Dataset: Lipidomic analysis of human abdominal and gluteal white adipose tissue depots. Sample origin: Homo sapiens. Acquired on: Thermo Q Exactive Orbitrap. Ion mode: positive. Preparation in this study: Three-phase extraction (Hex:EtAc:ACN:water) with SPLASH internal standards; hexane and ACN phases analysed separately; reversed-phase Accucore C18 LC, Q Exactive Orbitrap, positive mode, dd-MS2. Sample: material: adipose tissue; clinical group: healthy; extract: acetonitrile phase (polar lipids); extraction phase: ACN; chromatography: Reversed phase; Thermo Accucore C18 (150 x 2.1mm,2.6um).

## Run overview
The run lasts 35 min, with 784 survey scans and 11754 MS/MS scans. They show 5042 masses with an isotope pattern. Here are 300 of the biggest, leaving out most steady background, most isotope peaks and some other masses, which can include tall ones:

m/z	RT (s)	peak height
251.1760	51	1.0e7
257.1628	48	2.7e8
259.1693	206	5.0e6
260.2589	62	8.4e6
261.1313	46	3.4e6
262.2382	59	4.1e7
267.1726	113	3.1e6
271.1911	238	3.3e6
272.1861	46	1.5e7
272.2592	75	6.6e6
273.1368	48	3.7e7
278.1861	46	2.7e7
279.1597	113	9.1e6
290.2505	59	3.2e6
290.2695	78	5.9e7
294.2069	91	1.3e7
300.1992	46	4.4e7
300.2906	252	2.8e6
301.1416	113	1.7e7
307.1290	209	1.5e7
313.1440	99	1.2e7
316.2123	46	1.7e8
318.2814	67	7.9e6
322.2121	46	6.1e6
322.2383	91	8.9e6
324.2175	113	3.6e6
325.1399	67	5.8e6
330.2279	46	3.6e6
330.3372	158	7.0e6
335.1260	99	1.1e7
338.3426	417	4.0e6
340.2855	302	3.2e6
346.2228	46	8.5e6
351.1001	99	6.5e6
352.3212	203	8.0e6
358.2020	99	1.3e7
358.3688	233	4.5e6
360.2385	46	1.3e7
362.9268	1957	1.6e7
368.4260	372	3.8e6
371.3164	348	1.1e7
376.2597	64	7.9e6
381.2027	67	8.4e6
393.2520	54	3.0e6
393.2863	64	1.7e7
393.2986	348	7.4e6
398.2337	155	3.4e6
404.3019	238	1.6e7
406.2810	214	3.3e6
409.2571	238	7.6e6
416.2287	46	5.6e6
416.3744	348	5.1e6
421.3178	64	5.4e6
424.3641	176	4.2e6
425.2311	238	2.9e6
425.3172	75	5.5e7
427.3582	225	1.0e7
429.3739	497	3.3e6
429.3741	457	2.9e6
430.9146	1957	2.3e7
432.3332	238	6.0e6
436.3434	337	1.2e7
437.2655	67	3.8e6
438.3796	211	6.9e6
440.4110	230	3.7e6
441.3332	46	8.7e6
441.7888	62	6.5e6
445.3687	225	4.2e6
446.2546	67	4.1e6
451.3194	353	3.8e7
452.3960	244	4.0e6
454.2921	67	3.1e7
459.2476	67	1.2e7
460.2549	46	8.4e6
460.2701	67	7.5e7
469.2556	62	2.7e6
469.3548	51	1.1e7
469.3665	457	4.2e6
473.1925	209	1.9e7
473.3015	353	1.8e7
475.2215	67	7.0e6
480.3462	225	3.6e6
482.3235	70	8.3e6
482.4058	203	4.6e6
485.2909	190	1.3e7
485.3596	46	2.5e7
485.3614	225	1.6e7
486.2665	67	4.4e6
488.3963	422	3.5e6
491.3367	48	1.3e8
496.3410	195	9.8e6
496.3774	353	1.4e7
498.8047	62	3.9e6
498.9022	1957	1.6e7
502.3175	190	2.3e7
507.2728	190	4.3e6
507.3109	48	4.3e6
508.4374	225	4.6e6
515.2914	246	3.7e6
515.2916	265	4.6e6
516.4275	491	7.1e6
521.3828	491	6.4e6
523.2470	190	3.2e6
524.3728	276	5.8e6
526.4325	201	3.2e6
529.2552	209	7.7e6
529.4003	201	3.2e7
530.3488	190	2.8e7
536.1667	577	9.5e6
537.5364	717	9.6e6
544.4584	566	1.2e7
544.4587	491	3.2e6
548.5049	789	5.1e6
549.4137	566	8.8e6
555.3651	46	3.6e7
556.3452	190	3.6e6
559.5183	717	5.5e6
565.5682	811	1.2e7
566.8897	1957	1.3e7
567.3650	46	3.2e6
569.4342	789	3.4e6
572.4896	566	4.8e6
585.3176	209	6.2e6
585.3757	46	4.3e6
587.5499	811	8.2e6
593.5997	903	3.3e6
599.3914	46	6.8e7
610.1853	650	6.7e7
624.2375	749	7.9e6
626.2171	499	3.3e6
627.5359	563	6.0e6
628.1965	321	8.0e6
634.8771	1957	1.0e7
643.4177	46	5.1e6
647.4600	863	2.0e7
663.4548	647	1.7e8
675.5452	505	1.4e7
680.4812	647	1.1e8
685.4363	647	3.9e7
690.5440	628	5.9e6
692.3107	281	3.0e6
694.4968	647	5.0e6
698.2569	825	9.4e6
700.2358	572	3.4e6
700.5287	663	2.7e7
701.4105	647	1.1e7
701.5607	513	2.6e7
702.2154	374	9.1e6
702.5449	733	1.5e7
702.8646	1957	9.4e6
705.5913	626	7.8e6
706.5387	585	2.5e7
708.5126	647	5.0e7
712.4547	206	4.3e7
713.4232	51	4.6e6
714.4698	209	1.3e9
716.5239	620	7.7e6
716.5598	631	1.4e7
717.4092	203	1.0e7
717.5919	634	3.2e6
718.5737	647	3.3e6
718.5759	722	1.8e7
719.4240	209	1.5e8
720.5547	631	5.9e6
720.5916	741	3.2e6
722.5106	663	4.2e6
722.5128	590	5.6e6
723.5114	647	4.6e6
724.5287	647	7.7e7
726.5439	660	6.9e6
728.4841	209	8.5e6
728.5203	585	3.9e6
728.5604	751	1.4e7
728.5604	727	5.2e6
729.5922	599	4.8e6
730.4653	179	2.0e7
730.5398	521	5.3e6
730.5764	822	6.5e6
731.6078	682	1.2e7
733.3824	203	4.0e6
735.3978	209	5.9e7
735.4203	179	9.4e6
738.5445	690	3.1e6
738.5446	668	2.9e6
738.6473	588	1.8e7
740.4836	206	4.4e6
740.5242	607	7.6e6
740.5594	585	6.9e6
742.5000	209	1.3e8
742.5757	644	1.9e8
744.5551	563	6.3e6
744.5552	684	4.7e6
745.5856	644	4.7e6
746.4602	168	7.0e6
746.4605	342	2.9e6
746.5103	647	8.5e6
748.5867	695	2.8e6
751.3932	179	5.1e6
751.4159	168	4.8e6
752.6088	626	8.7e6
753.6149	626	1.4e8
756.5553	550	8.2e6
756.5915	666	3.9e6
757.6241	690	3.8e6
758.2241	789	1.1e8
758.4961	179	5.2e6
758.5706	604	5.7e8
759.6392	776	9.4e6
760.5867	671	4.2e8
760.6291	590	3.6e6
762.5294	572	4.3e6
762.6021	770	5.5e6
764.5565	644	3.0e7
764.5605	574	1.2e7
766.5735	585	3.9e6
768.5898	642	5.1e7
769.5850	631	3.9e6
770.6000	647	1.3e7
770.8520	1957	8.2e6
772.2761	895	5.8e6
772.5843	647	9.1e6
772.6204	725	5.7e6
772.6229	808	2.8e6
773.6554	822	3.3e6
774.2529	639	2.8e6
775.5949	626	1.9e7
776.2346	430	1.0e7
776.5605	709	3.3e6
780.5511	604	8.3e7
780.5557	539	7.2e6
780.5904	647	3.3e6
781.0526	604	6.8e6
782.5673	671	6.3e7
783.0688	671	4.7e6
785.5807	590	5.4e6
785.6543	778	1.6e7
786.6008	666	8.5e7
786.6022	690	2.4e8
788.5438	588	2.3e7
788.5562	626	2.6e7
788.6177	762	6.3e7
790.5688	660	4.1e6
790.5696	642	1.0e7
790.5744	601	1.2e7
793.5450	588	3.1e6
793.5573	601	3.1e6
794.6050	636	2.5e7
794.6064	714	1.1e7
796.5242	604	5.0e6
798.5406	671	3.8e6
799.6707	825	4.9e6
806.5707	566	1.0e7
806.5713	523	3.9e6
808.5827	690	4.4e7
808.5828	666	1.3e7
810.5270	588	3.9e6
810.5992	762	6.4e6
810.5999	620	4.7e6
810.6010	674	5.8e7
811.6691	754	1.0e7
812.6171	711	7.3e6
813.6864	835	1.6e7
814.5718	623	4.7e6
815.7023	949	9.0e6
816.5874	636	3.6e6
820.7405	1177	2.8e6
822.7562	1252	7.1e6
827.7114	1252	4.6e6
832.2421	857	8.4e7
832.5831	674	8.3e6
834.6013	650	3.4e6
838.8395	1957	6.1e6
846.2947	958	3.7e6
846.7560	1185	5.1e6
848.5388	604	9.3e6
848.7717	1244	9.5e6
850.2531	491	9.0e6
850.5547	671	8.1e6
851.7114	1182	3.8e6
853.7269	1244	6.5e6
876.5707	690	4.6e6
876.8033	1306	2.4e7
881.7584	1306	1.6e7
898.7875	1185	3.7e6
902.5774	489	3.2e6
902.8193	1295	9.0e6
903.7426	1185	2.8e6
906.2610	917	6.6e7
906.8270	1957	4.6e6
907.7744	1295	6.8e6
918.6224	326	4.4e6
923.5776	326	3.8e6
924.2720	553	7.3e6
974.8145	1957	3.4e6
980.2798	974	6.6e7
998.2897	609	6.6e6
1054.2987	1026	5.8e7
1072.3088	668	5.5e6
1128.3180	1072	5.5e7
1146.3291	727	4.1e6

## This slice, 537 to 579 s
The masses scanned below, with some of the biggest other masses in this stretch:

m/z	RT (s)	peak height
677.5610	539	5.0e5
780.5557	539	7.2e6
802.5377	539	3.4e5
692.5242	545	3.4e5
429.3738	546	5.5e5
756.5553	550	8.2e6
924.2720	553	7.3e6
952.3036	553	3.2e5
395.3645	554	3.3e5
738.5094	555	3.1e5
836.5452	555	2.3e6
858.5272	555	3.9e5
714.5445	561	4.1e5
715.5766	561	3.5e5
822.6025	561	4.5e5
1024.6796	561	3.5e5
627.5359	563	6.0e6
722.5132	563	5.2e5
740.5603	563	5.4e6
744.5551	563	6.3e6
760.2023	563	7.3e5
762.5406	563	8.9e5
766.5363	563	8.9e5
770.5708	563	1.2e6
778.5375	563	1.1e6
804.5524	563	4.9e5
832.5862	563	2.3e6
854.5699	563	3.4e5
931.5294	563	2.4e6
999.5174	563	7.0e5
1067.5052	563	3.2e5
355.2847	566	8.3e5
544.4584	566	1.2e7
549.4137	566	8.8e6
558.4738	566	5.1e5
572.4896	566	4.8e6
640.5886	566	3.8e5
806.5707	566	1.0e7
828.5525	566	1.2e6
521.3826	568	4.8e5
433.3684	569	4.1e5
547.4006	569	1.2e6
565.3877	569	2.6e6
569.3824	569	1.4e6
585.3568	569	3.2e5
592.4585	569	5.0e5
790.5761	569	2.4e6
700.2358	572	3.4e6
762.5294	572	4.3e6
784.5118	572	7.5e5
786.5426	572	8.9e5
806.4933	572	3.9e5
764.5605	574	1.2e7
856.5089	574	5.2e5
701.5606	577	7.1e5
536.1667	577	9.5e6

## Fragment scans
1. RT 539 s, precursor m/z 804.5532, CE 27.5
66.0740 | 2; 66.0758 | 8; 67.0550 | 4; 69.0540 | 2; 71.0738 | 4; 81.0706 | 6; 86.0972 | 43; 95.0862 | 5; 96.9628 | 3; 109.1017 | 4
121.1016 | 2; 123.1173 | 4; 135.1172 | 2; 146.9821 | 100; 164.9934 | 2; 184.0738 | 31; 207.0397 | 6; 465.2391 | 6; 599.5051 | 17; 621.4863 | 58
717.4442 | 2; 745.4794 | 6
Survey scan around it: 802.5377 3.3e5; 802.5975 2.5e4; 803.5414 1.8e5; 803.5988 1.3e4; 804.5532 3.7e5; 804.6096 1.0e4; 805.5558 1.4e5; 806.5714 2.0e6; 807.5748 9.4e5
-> Tentatively the lipid PC 36:4 (C44H80NO8P, [M+Na]+). Estimated probability 0.58.
Peak formulas, by exact mass:
  67.0550 C5H7+
  81.0706 C6H9+
  86.0972 C5H12N+
  95.0862 C7H11+
  109.1017 C8H13+
  146.9821 C2H5NaO4P+
  207.0397 C5H13NaO5P+
  465.2391 C23H39NaO6P+
  599.5051 C39H67O4+
  745.4794 C41H71NaO8P+ (C3H9N lost)

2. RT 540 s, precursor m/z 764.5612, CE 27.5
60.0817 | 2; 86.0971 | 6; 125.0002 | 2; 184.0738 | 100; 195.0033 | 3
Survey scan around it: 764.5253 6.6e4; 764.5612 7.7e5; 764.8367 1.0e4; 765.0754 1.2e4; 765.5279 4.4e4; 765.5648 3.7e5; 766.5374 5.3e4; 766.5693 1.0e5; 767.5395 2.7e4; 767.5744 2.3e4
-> [M+H]+ of PC O-36:6, C44H78NO7P (rule-based lipid annotation).
Peak formulas, by exact mass:
  86.0971 C5H12N+
  184.0738 C5H15NO4P+

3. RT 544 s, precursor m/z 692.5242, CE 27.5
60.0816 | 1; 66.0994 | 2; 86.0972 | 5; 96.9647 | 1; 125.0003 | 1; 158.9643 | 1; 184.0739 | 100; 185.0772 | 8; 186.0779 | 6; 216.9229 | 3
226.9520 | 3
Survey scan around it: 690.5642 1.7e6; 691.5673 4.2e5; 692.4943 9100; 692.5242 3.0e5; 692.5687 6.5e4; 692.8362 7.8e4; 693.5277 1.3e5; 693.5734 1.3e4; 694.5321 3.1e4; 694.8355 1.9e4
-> Fragments are those of a phosphatidylcholine. Mass fits PC 29:0, C37H74NO8P, as [M+H]+.
Peak formulas, by exact mass:
  86.0972 C5H12N+
  184.0739 C5H15NO4P+

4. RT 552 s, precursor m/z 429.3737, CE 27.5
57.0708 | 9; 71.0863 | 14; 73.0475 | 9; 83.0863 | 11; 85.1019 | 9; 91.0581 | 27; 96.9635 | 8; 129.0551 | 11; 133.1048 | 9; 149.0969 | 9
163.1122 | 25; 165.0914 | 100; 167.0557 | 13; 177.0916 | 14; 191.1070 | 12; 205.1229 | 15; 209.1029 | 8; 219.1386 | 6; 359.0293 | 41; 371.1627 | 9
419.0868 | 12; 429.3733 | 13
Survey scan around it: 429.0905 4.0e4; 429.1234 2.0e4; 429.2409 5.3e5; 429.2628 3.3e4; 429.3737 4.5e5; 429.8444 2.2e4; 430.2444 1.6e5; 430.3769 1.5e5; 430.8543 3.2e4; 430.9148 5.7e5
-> Tentative composition C29H49O2+. Estimated probability 0.58. The spectrum may be mixed.
Peak formulas, by exact mass:
  57.0708 C4H9+
  71.0863 C5H11+
  83.0863 C6H11+
  85.1019 C6H13+
  149.0969 C10H13O+
  163.1122 C11H15O+
  165.0914 C10H13O2+
  177.0916 C11H13O2+
  191.1070 C12H15O2+
  205.1229 C13H17O2+
  219.1386 C14H19O2+
  429.3733 C29H49O2+ (precursor)
Ranked candidates:
  Cc1c(C)c2c(c(C)c1O)C=CC(C)(CCCC(C)CCCC(C)CCCC(C)C)O2 as [M+H]+ (0.14)
  Cc1c(C)c2c(c(C)c1O)CCC(C)(CCCC(C)CCCC(C)CCCC(C)(C)O)O2 as [M+H-H2O]+ (0.09)
  none of these (0.77)

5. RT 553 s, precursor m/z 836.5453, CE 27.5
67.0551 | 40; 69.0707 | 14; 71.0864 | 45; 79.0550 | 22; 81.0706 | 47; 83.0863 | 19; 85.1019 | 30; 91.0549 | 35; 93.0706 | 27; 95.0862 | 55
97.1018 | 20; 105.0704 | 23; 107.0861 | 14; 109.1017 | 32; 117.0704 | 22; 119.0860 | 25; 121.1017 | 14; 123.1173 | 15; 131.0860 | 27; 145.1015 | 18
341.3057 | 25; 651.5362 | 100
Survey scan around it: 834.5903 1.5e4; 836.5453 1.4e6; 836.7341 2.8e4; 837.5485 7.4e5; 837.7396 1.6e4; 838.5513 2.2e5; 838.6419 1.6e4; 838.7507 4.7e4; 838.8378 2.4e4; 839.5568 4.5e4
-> [M+H]+ of PS 40:6, C46H78NO10P (rule-based lipid annotation). Only the total of carbons and double bonds is known.
Peak formulas, by exact mass:
  67.0551 C5H7+
  69.0707 C5H9+
  71.0864 C5H11+
  79.0550 C6H7+
  81.0706 C6H9+
  83.0863 C6H11+
  85.1019 C6H13+
  91.0549 C7H7+
  93.0706 C7H9+
  95.0862 C7H11+
  97.1018 C7H13+
  105.0704 C8H9+
  107.0861 C8H11+
  109.1017 C8H13+
  117.0704 C9H9+
  119.0860 C9H11+
  121.1017 C9H13+
  123.1173 C9H15+
  131.0860 C10H11+
  145.1015 C11H13+
  341.3057 C21H41O3+

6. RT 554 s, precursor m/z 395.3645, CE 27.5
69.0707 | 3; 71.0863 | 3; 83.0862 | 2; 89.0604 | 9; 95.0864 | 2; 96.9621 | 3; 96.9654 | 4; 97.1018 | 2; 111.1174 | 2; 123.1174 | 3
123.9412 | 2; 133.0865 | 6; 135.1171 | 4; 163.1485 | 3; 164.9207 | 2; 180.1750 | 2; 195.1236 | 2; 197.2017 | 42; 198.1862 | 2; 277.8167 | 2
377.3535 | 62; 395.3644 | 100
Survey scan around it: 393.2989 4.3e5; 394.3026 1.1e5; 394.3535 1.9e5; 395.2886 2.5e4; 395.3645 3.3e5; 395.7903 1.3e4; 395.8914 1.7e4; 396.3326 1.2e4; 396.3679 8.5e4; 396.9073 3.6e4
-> Tentative composition C24H47N2O2+. Estimated probability 0.78.
Peak formulas, by exact mass:
  69.0707 C5H9+
  71.0863 C5H11+
  123.1174 C9H15+
  135.1171 C10H15+
  163.1485 C12H19+
  197.2017 C12H25N2+
  377.3535 C24H45N2O+ (H2O lost)
  395.3644 C24H47N2O2+ (precursor)

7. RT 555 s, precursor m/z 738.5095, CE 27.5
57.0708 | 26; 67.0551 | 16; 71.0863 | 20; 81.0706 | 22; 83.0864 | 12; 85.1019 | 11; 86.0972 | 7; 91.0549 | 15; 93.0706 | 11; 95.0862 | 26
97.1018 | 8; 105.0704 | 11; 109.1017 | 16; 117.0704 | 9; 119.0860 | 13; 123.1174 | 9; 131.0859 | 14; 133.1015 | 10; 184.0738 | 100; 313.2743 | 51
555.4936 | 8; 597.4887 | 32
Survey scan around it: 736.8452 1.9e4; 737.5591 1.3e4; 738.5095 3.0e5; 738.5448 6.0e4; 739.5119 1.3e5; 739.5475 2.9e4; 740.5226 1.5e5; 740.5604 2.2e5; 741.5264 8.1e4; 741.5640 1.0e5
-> The ion is C41H73NO8P+. Estimated probability 1.00.
Peak formulas, by exact mass:
  57.0708 C4H9+
  67.0551 C5H7+
  71.0863 C5H11+
  81.0706 C6H9+
  83.0864 C6H11+
  85.1019 C6H13+
  86.0972 C5H12N+
  91.0549 C7H7+
  93.0706 C7H9+
  95.0862 C7H11+
  97.1018 C7H13+
  105.0704 C8H9+
  109.1017 C8H13+
  117.0704 C9H9+
  119.0860 C9H11+
  123.1174 C9H15+
  131.0859 C10H11+
  133.1015 C10H13+
  184.0738 C5H15NO4P+
  313.2743 C19H37O3+
  555.4936 C34H68O3P+
  597.4887 C39H65O4+

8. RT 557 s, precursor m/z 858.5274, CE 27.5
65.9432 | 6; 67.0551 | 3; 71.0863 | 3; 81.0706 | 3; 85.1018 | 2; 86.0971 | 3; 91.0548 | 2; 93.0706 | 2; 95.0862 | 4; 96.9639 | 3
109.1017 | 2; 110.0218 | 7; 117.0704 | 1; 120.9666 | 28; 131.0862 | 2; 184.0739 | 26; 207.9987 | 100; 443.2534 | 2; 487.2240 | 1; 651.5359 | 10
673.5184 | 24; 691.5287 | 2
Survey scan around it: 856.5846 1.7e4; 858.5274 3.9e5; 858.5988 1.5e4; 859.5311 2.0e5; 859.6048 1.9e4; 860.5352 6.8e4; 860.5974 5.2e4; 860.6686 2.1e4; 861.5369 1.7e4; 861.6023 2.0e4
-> Elutes with scan 5, and the two masses fit one molecule, C46H78NO10P, as [M+H]+ there and [M+Na]+ here. Lipid PS 40:6 (C46H78NO10P, [M+Na]+); chains and positions are not fixed. This ion alone may not settle the call. Estimated probability 0.90.
Peak formulas, by exact mass:
  110.0218 C3H5NNaO2+
  207.9987 C3H8NNaO6P+

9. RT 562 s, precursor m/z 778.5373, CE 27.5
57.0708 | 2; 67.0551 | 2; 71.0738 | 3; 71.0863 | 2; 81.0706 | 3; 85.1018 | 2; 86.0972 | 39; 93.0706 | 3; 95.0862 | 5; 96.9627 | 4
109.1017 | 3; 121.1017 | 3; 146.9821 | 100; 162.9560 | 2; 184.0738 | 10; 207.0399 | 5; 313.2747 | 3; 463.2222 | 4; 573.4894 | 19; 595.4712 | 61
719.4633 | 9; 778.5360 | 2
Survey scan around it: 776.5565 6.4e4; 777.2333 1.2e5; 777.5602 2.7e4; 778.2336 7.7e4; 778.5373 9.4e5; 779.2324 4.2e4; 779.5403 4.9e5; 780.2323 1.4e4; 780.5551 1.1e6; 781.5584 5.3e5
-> Ion C42H78NNaO8P+, likely [M+Na]+ of C42H78NO8P; structure open. Estimated probability 0.92.
Peak formulas, by exact mass:
  86.0972 C5H12N+
  95.0862 C7H11+
  146.9821 C2H5NaO4P+
  207.0399 C5H13NaO5P+
  573.4894 C37H65O4+
  719.4633 C39H69NaO8P+ (C3H9N lost)
  778.5360 C42H78NNaO8P+ (precursor)

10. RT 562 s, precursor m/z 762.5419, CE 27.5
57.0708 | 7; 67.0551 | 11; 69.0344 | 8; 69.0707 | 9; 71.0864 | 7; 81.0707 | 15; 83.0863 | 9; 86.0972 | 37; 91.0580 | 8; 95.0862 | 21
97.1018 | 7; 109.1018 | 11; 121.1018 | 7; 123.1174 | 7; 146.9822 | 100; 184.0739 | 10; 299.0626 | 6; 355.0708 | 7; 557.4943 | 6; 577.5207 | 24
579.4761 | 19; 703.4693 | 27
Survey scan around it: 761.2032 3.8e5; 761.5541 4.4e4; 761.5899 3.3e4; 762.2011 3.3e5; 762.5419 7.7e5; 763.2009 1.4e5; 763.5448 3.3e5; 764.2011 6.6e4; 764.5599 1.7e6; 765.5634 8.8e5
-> Tentative composition C42H78NNaO7P+. Estimated probability 0.52.
Peak formulas, by exact mass:
  57.0708 C4H9+
  67.0551 C5H7+
  69.0344 C4H5O+
  69.0707 C5H9+
  71.0864 C5H11+
  81.0707 C6H9+
  83.0863 C6H11+
  86.0972 C5H12N+
  95.0862 C7H11+
  97.1018 C7H13+
  109.1018 C8H13+
  121.1018 C9H13+
  123.1174 C9H15+
  146.9822 C2H5NaO4P+
  557.4943 C37H65O3+
  577.5207 C37H69O4+
  703.4693 C39H69NaO7P+ (C3H9N lost)

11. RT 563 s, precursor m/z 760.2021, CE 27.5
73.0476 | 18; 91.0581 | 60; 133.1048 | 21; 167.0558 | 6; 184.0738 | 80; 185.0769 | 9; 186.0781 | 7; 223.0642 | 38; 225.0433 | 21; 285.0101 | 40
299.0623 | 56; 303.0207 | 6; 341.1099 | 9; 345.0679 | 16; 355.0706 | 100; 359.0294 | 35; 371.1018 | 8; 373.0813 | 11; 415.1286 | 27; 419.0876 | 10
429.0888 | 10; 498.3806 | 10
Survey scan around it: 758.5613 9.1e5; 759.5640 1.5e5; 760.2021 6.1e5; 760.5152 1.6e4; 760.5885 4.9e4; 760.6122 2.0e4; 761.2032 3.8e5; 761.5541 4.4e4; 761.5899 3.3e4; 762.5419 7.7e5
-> Reads as siloxane background ion. Estimated probability 0.95.

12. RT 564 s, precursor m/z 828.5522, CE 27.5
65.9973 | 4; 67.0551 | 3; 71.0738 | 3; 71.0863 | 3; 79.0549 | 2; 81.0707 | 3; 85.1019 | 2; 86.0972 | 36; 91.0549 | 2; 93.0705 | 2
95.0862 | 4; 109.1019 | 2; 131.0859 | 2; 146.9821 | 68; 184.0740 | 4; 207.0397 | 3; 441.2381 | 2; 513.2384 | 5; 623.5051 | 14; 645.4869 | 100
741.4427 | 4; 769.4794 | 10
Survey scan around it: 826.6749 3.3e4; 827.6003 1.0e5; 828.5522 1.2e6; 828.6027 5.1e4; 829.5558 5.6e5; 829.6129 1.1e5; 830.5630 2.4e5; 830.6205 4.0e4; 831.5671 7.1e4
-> Ion C46H80NNaO8P+, likely [M+Na]+ of C46H80NO8P; structure open. Estimated probability 0.88. Class: Glycerophospholipids.
Peak formulas, by exact mass:
  65.9973 C3NO+
  86.0972 C5H12N+
  146.9821 C2H5NaO4P+
  513.2384 C27H39NaO6P+
  623.5051 C41H67O4+
  769.4794 C43H71NaO8P+ (C3H9N lost)

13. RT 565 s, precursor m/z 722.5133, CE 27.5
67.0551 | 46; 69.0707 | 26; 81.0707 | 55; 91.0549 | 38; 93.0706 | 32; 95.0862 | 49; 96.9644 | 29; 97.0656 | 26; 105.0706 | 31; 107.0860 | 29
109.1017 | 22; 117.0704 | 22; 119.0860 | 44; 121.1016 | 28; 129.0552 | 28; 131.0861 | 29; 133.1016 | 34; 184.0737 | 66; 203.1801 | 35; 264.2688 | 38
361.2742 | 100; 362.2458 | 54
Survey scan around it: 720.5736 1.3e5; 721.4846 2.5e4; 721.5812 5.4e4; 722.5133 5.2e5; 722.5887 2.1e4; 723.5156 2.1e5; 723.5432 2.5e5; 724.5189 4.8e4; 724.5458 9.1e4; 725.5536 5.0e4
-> The ion is C41H73NO7P+. Estimated probability 0.99. Class: Glycerophospholipids.
Peak formulas, by exact mass:
  67.0551 C5H7+
  69.0707 C5H9+
  81.0707 C6H9+
  91.0549 C7H7+
  93.0706 C7H9+
  95.0862 C7H11+
  97.0656 C6H9O+
  105.0706 C8H9+
  107.0860 C8H11+
  109.1017 C8H13+
  117.0704 C9H9+
  119.0860 C9H11+
  121.1016 C9H13+
  129.0552 C6H9O3+
  131.0861 C10H11+
  133.1016 C10H13+
  184.0737 C5H15NO4P+
  203.1801 C15H23+
  264.2688 C18H34N+
  361.2742 C23H37O3+
  362.2458 C18H37NO4P+

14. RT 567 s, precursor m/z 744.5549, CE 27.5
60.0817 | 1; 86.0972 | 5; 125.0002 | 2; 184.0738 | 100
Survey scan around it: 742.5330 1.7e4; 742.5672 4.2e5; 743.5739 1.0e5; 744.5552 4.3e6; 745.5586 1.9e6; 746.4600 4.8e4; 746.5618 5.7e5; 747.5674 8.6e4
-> Ion C41H79NO8P+, likely [M+H]+ of C41H78NO8P; structure open. Estimated probability 1.00.
Peak formulas, by exact mass:
  86.0972 C5H12N+
  184.0738 C5H15NO4P+

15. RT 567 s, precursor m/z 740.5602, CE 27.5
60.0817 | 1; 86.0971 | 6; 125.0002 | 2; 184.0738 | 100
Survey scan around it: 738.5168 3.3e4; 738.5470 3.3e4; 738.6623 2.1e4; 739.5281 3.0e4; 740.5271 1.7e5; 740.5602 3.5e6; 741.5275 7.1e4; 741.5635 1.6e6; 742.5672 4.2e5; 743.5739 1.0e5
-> Likely the lipid PC O-34:4 (C42H78NO7P, [M+H]+). Estimated probability 0.89.
Peak formulas, by exact mass:
  86.0971 C5H12N+
  184.0738 C5H15NO4P+

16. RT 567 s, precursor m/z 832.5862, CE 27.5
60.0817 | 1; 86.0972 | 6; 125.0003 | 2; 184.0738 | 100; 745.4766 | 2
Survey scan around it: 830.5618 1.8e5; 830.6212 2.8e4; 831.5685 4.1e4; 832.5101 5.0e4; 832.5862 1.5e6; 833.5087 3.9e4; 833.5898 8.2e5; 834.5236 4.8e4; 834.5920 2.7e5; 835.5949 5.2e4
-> Level 3: PC 40:7 | C48H82NO8P | [M+H]+.
Peak formulas, by exact mass:
  86.0972 C5H12N+
  184.0738 C5H15NO4P+

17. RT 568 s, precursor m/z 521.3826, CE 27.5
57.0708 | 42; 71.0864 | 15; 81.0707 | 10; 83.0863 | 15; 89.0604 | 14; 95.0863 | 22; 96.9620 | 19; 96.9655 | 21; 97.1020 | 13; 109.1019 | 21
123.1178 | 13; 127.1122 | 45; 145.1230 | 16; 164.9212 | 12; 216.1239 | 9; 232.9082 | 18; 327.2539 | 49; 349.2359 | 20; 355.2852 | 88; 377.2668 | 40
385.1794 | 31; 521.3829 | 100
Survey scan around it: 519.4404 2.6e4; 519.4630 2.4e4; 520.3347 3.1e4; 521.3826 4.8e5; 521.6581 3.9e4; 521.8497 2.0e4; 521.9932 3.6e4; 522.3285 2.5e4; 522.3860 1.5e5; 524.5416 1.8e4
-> Ion C29H54NaO6+, likely [M+Na]+ of C29H54O6; structure open. Estimated probability 0.95. Class: Glycerolipids.
Peak formulas, by exact mass:
  57.0708 C4H9+
  71.0864 C5H11+
  81.0707 C6H9+
  83.0863 C6H11+
  95.0863 C7H11+
  97.1020 C7H13+
  109.1019 C8H13+
  123.1178 C9H15+
  127.1122 C8H15O+
  145.1230 C8H17O2+
  327.2539 C19H35O4+
  349.2359 C19H34NaO4+
  355.2852 C21H39O4+
  377.2668 C21H38NaO4+
  521.3829 C29H54NaO6+ (precursor)

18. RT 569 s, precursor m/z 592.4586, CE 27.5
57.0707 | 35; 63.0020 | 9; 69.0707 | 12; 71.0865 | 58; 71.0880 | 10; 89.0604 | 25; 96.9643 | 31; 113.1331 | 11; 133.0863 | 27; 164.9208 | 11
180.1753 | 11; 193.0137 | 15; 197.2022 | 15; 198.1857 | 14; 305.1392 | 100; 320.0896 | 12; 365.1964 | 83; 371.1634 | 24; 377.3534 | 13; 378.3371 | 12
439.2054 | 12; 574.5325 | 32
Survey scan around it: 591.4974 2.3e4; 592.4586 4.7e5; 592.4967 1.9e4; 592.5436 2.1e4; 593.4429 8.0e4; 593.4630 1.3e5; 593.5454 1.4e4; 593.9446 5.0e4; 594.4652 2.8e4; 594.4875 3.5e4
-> Ion C35H62NO6+, likely [M+NH4]+ of C35H58O6; structure open. Estimated probability 0.95.
Peak formulas, by exact mass:
  57.0707 C4H9+
  69.0707 C5H9+
  71.0865 C5H11+
  113.1331 C8H17+
  180.1753 C12H22N+
  193.0137 C9H5O5+
  198.1857 C12H24NO+
  305.1392 C17H21O5+
  365.1964 C20H29O6+
  378.3371 C24H44NO2+
Ranked candidates for C35H58O6 [M+NH4]+:
  CC(C)CCCCCCCOC(=O)c1ccc(C(=O)OCCCCCC(C)C)cc1C(=O)OCCCCCC(C)C (0.06)
  CC(C)CCCCCCCOC(=O)c1cc(C(=O)OCCCCCC(C)C)ccc1C(=O)OCCCCCC(C)C (0.05)
  1-O-decyl 2-O,4-O-dioctyl benzene-1,2,4-tricarboxylate, CCCCCCCCCCOC(=O)c1ccc(C(=O)OCCCCCCCC)cc1C(=O)OCCCCCCCC (0.04)
  2-O-decyl 1-O,4-O-dioctyl benzene-1,2,4-tricarboxylate, CCCCCCCCCCOC(=O)c1cc(C(=O)OCCCCCCCC)ccc1C(=O)OCCCCCCCC (0.04)
  CC(C)CCCCCCCOC(=O)c1ccc(C(=O)OCCCCCC(C)C)c(C(=O)OCCCCCC(C)C)c1 (0.04)
  none of these (0.77)

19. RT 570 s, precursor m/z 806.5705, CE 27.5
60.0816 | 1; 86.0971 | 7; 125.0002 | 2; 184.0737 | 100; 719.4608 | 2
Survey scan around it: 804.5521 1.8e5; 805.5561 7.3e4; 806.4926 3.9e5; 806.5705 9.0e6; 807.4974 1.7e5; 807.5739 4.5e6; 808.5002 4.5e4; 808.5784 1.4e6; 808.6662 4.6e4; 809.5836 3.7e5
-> Comes out with scan 12, and together they fit one molecule, C46H80NO8P, as [M+Na]+ there and [M+H]+ here. PC 38:6, C46H80NO8P, [M+H]+; phosphatidylcholine by its class-specific fragments.
Peak formulas, by exact mass:
  86.0971 C5H12N+
  184.0737 C5H15NO4P+

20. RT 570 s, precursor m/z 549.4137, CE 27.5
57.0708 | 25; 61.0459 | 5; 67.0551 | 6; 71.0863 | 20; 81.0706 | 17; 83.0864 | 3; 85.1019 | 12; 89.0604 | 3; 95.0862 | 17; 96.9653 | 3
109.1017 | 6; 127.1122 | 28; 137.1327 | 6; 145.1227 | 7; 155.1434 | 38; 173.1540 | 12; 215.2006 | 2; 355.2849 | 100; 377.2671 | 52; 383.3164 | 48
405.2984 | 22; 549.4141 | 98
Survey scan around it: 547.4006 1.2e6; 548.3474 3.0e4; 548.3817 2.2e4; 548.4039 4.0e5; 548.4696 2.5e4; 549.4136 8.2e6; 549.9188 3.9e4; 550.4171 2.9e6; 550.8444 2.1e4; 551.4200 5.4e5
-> Ion C31H58NaO6+, likely [M+Na]+ of C31H58O6; structure open. Estimated probability 0.96. Class: Glycerolipids.
Peak formulas, by exact mass:
  57.0708 C4H9+
  67.0551 C5H7+
  71.0863 C5H11+
  81.0706 C6H9+
  85.1019 C6H13+
  95.0862 C7H11+
  109.1017 C8H13+
  127.1122 C8H15O+
  137.1327 C10H17+
  145.1227 C8H17O2+
  155.1434 C10H19O+
  173.1540 C10H21O2+
  355.2849 C21H39O4+
  377.2671 C21H38NaO4+
  383.3164 C23H43O4+
  405.2984 C23H42NaO4+
  549.4141 C31H58NaO6+ (precursor)

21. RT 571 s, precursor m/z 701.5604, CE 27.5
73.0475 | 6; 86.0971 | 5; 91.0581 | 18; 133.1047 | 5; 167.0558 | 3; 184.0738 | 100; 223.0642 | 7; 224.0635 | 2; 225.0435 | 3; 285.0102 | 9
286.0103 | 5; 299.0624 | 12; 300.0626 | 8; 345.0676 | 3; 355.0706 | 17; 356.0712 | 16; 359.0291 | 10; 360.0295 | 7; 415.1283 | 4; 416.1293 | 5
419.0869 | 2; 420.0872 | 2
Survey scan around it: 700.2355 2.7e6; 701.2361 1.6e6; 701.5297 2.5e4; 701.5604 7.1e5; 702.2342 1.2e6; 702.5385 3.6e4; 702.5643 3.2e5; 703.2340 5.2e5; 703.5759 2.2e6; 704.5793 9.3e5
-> Ion C39H78N2O6P+, likely [M+H]+ of C39H77N2O6P; structure open. Estimated probability 0.96.
Peak formulas, by exact mass:
  86.0971 C5H12N+
  184.0738 C5H15NO4P+

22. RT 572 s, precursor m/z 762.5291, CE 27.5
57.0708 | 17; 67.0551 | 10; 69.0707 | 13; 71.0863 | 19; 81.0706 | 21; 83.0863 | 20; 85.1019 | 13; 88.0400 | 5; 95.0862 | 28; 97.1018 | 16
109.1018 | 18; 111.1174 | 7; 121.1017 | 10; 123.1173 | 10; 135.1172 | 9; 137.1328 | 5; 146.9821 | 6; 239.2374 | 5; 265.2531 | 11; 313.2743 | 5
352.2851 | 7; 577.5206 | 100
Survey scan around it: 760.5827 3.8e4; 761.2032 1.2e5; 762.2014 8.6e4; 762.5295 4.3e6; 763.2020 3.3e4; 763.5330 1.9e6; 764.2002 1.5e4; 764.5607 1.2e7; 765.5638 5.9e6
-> The ion is C40H77NO10P+. Estimated probability 1.00. Class: Glycerophospholipids.
Peak formulas, by exact mass:
  57.0708 C4H9+
  67.0551 C5H7+
  69.0707 C5H9+
  71.0863 C5H11+
  81.0706 C6H9+
  83.0863 C6H11+
  85.1019 C6H13+
  88.0400 C3H6NO2+
  95.0862 C7H11+
  97.1018 C7H13+
  109.1018 C8H13+
  111.1174 C8H15+
  121.1017 C9H13+
  123.1173 C9H15+
  135.1172 C10H15+
  137.1328 C10H17+
  239.2374 C16H31O+
  265.2531 C18H33O+
  313.2743 C19H37O3+
  352.2851 C21H38NO3+
  577.5206 C37H69O4+

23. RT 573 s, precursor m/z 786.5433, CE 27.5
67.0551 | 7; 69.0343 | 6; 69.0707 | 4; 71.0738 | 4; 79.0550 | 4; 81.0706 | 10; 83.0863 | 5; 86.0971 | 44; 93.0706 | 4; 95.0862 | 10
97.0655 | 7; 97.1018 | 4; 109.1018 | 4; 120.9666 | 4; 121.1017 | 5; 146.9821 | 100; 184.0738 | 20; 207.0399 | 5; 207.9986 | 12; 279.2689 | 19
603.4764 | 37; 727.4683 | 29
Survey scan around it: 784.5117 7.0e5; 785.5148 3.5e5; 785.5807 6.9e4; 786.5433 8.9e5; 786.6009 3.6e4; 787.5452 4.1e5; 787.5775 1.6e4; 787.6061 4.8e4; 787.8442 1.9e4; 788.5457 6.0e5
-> This mass peaks at the same time as that of scan 2, and the two masses fit one molecule, C44H78NO7P, as [M+H]+ there and [M+Na]+ here. That would make the ion C44H78NNaO7P+.
Peak formulas, by exact mass:
  67.0551 C5H7+
  69.0343 C4H5O+
  69.0707 C5H9+
  81.0706 C6H9+
  83.0863 C6H11+
  86.0971 C5H12N+
  93.0706 C7H9+
  95.0862 C7H11+
  97.0655 C6H9O+
  109.1018 C8H13+
  121.1017 C9H13+
  146.9821 C2H5NaO4P+
  207.0399 C5H13NaO5P+
  207.9986 C3H8NNaO6P+
  279.2689 C19H35O+
  727.4683 C41H69NaO7P+ (C3H9N lost)

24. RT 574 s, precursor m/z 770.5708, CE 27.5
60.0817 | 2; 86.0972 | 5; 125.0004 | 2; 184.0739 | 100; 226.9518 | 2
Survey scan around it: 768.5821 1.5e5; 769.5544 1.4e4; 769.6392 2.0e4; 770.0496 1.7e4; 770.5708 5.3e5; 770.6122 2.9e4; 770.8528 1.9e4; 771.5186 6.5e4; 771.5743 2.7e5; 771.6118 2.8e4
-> The ion is C43H81NO8P+. Estimated probability 0.99. Class: Glycerophospholipids.
Peak formulas, by exact mass:
  86.0972 C5H12N+
  184.0739 C5H15NO4P+

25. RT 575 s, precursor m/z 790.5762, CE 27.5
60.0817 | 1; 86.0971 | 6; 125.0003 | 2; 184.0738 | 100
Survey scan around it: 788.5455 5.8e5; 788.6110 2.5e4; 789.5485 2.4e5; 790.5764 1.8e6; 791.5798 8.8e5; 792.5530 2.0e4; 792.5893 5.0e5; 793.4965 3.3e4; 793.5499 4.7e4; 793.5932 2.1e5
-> Lipid PC O-38:7 (C46H80NO7P, [M+H]+); chains and positions are not fixed. Estimated probability 0.92.
Peak formulas, by exact mass:
  86.0971 C5H12N+
  184.0738 C5H15NO4P+

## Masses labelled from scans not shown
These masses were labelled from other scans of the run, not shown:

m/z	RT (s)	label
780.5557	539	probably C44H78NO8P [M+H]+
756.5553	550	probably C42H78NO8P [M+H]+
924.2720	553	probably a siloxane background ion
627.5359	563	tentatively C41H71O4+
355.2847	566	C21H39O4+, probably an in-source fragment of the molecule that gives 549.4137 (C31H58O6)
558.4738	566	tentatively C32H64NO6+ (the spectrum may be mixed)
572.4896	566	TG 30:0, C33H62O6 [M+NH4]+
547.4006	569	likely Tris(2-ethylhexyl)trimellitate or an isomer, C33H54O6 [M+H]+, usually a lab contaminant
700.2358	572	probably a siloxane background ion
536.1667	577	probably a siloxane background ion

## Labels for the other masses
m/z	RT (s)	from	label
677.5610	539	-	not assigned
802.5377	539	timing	probably [M+Na]+ of the molecule that gives 780.5557 (C44H78NO8P)
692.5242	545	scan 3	PC 29:0, C37H74NO8P [M+H]+
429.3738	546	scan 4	tentatively C29H49O2+ (the spectrum may be mixed)
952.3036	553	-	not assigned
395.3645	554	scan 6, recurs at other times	tentatively C24H47N2O2+ (perhaps background, or a peak's tail)
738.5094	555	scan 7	C41H73NO8P+
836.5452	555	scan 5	PS 40:6, C46H78NO10P [M+H]+
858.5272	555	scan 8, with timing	probably [M+Na]+ of the molecule that gives 836.5452 (PS 40:6)
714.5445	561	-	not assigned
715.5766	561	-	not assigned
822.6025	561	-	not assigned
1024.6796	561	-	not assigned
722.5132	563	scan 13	C41H73NO7P+
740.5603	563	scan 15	likely PC O-34:4, C42H78NO7P [M+H]+
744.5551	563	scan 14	probably C41H78NO8P [M+H]+
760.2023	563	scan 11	probably a siloxane background ion
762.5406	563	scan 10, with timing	probably [M+Na]+ of the molecule that gives 740.5603 (likely PC O-34:4)
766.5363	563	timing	probably [M+Na]+ of the molecule that gives 744.5551 (C41H78NO8P)
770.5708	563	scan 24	C43H81NO8P+
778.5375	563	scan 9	probably C42H78NO8P [M+Na]+
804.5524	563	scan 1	tentatively PC 36:4, C44H80NO8P [M+Na]+
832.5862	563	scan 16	PC 40:7, C48H82NO8P [M+H]+
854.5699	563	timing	probably [M+Na]+ of the molecule that gives 832.5862 (PC 40:7)
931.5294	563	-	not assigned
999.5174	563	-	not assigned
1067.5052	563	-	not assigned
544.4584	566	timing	probably [M+NH4]+ of the molecule that gives 549.4137 (C31H58O6)
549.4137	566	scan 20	probably C31H58O6 [M+Na]+
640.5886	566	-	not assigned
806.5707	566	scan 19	PC 38:6, C46H80NO8P [M+H]+
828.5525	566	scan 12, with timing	probably [M+Na]+ of the molecule that gives 806.5707 (PC 38:6)
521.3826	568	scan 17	probably C29H54O6 [M+Na]+
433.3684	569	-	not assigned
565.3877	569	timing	probably [M+K]+ of the molecule that gives 549.4137 (C31H58O6)
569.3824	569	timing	probably [M+Na]+ of the molecule that gives 547.4006 (likely Tris(2-ethylhexyl)trimellitate or an isomer), usually a lab contaminant
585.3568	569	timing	probably [M+K]+ of the molecule that gives 547.4006 (likely Tris(2-ethylhexyl)trimellitate or an isomer), usually a lab contaminant
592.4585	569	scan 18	probably C35H58O6 [M+NH4]+
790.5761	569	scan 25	PC O-38:7, C46H80NO7P [M+H]+
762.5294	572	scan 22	C40H77NO10P+, which with 784.5118 and 806.4933 fits [M+H]+ of C40H76NO10P
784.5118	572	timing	probably [M+Na]+ of the molecule that gives 762.5294 (C40H76NO10P)
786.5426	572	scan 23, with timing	probably [M+Na]+ of the molecule that gives 764.5605 (PC O-36:6)
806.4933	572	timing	probably [M+2Na-H]+ of the molecule that gives 762.5294 (C40H76NO10P)
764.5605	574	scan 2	PC O-36:6, C44H78NO7P [M+H]+
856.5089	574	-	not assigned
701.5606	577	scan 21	probably C39H77N2O6P [M+H]+

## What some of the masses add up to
- At 539 s, 2 masses probably come from one molecule, C44H78NO8P: 780.5557 [M+H]+ and 802.5377 [M+Na]+.
- At 555 s, 2 masses probably come from one molecule, PS 40:6 (C46H78NO10P): 836.5452 [M+H]+ and 858.5272 [M+Na]+.
- At 563 s, 2 masses probably come from one molecule, likely PC O-34:4 (C42H78NO7P): 740.5603 [M+H]+ and 762.5406 [M+Na]+.
- At 563 s, 2 masses probably come from one molecule, PC 40:7 (C48H82NO8P): 832.5862 [M+H]+ and 854.5699 [M+Na]+.
- At 563 s, 2 masses probably come from one molecule, C41H78NO8P: 744.5551 [M+H]+ and 766.5363 [M+Na]+.
- At 566 s, 2 masses probably come from one molecule, PC 38:6 (C46H80NO8P): 806.5707 [M+H]+ and 828.5525 [M+Na]+.
- At 566 s, 4 masses probably come from one molecule, C31H58O6: 549.4137 [M+Na]+, 544.4584 [M+NH4]+, 565.3877 [M+K]+ and 355.2847 fragment.
- At 569 s, 3 masses probably come from one molecule, likely Tris(2-ethylhexyl)trimellitate or an isomer (C33H54O6), usually a lab contaminant: 547.4006 [M+H]+, 569.3824 [M+Na]+ and 585.3568 [M+K]+.
- At 572 s, 3 masses probably come from one molecule, C40H76NO10P: 762.5294 [M+H]+, 784.5118 [M+Na]+ and 806.4933 [M+2Na-H]+.
- At 574 s, 2 masses probably come from one molecule, PC O-36:6 (C44H78NO7P): 764.5605 [M+H]+ and 786.5426 [M+Na]+.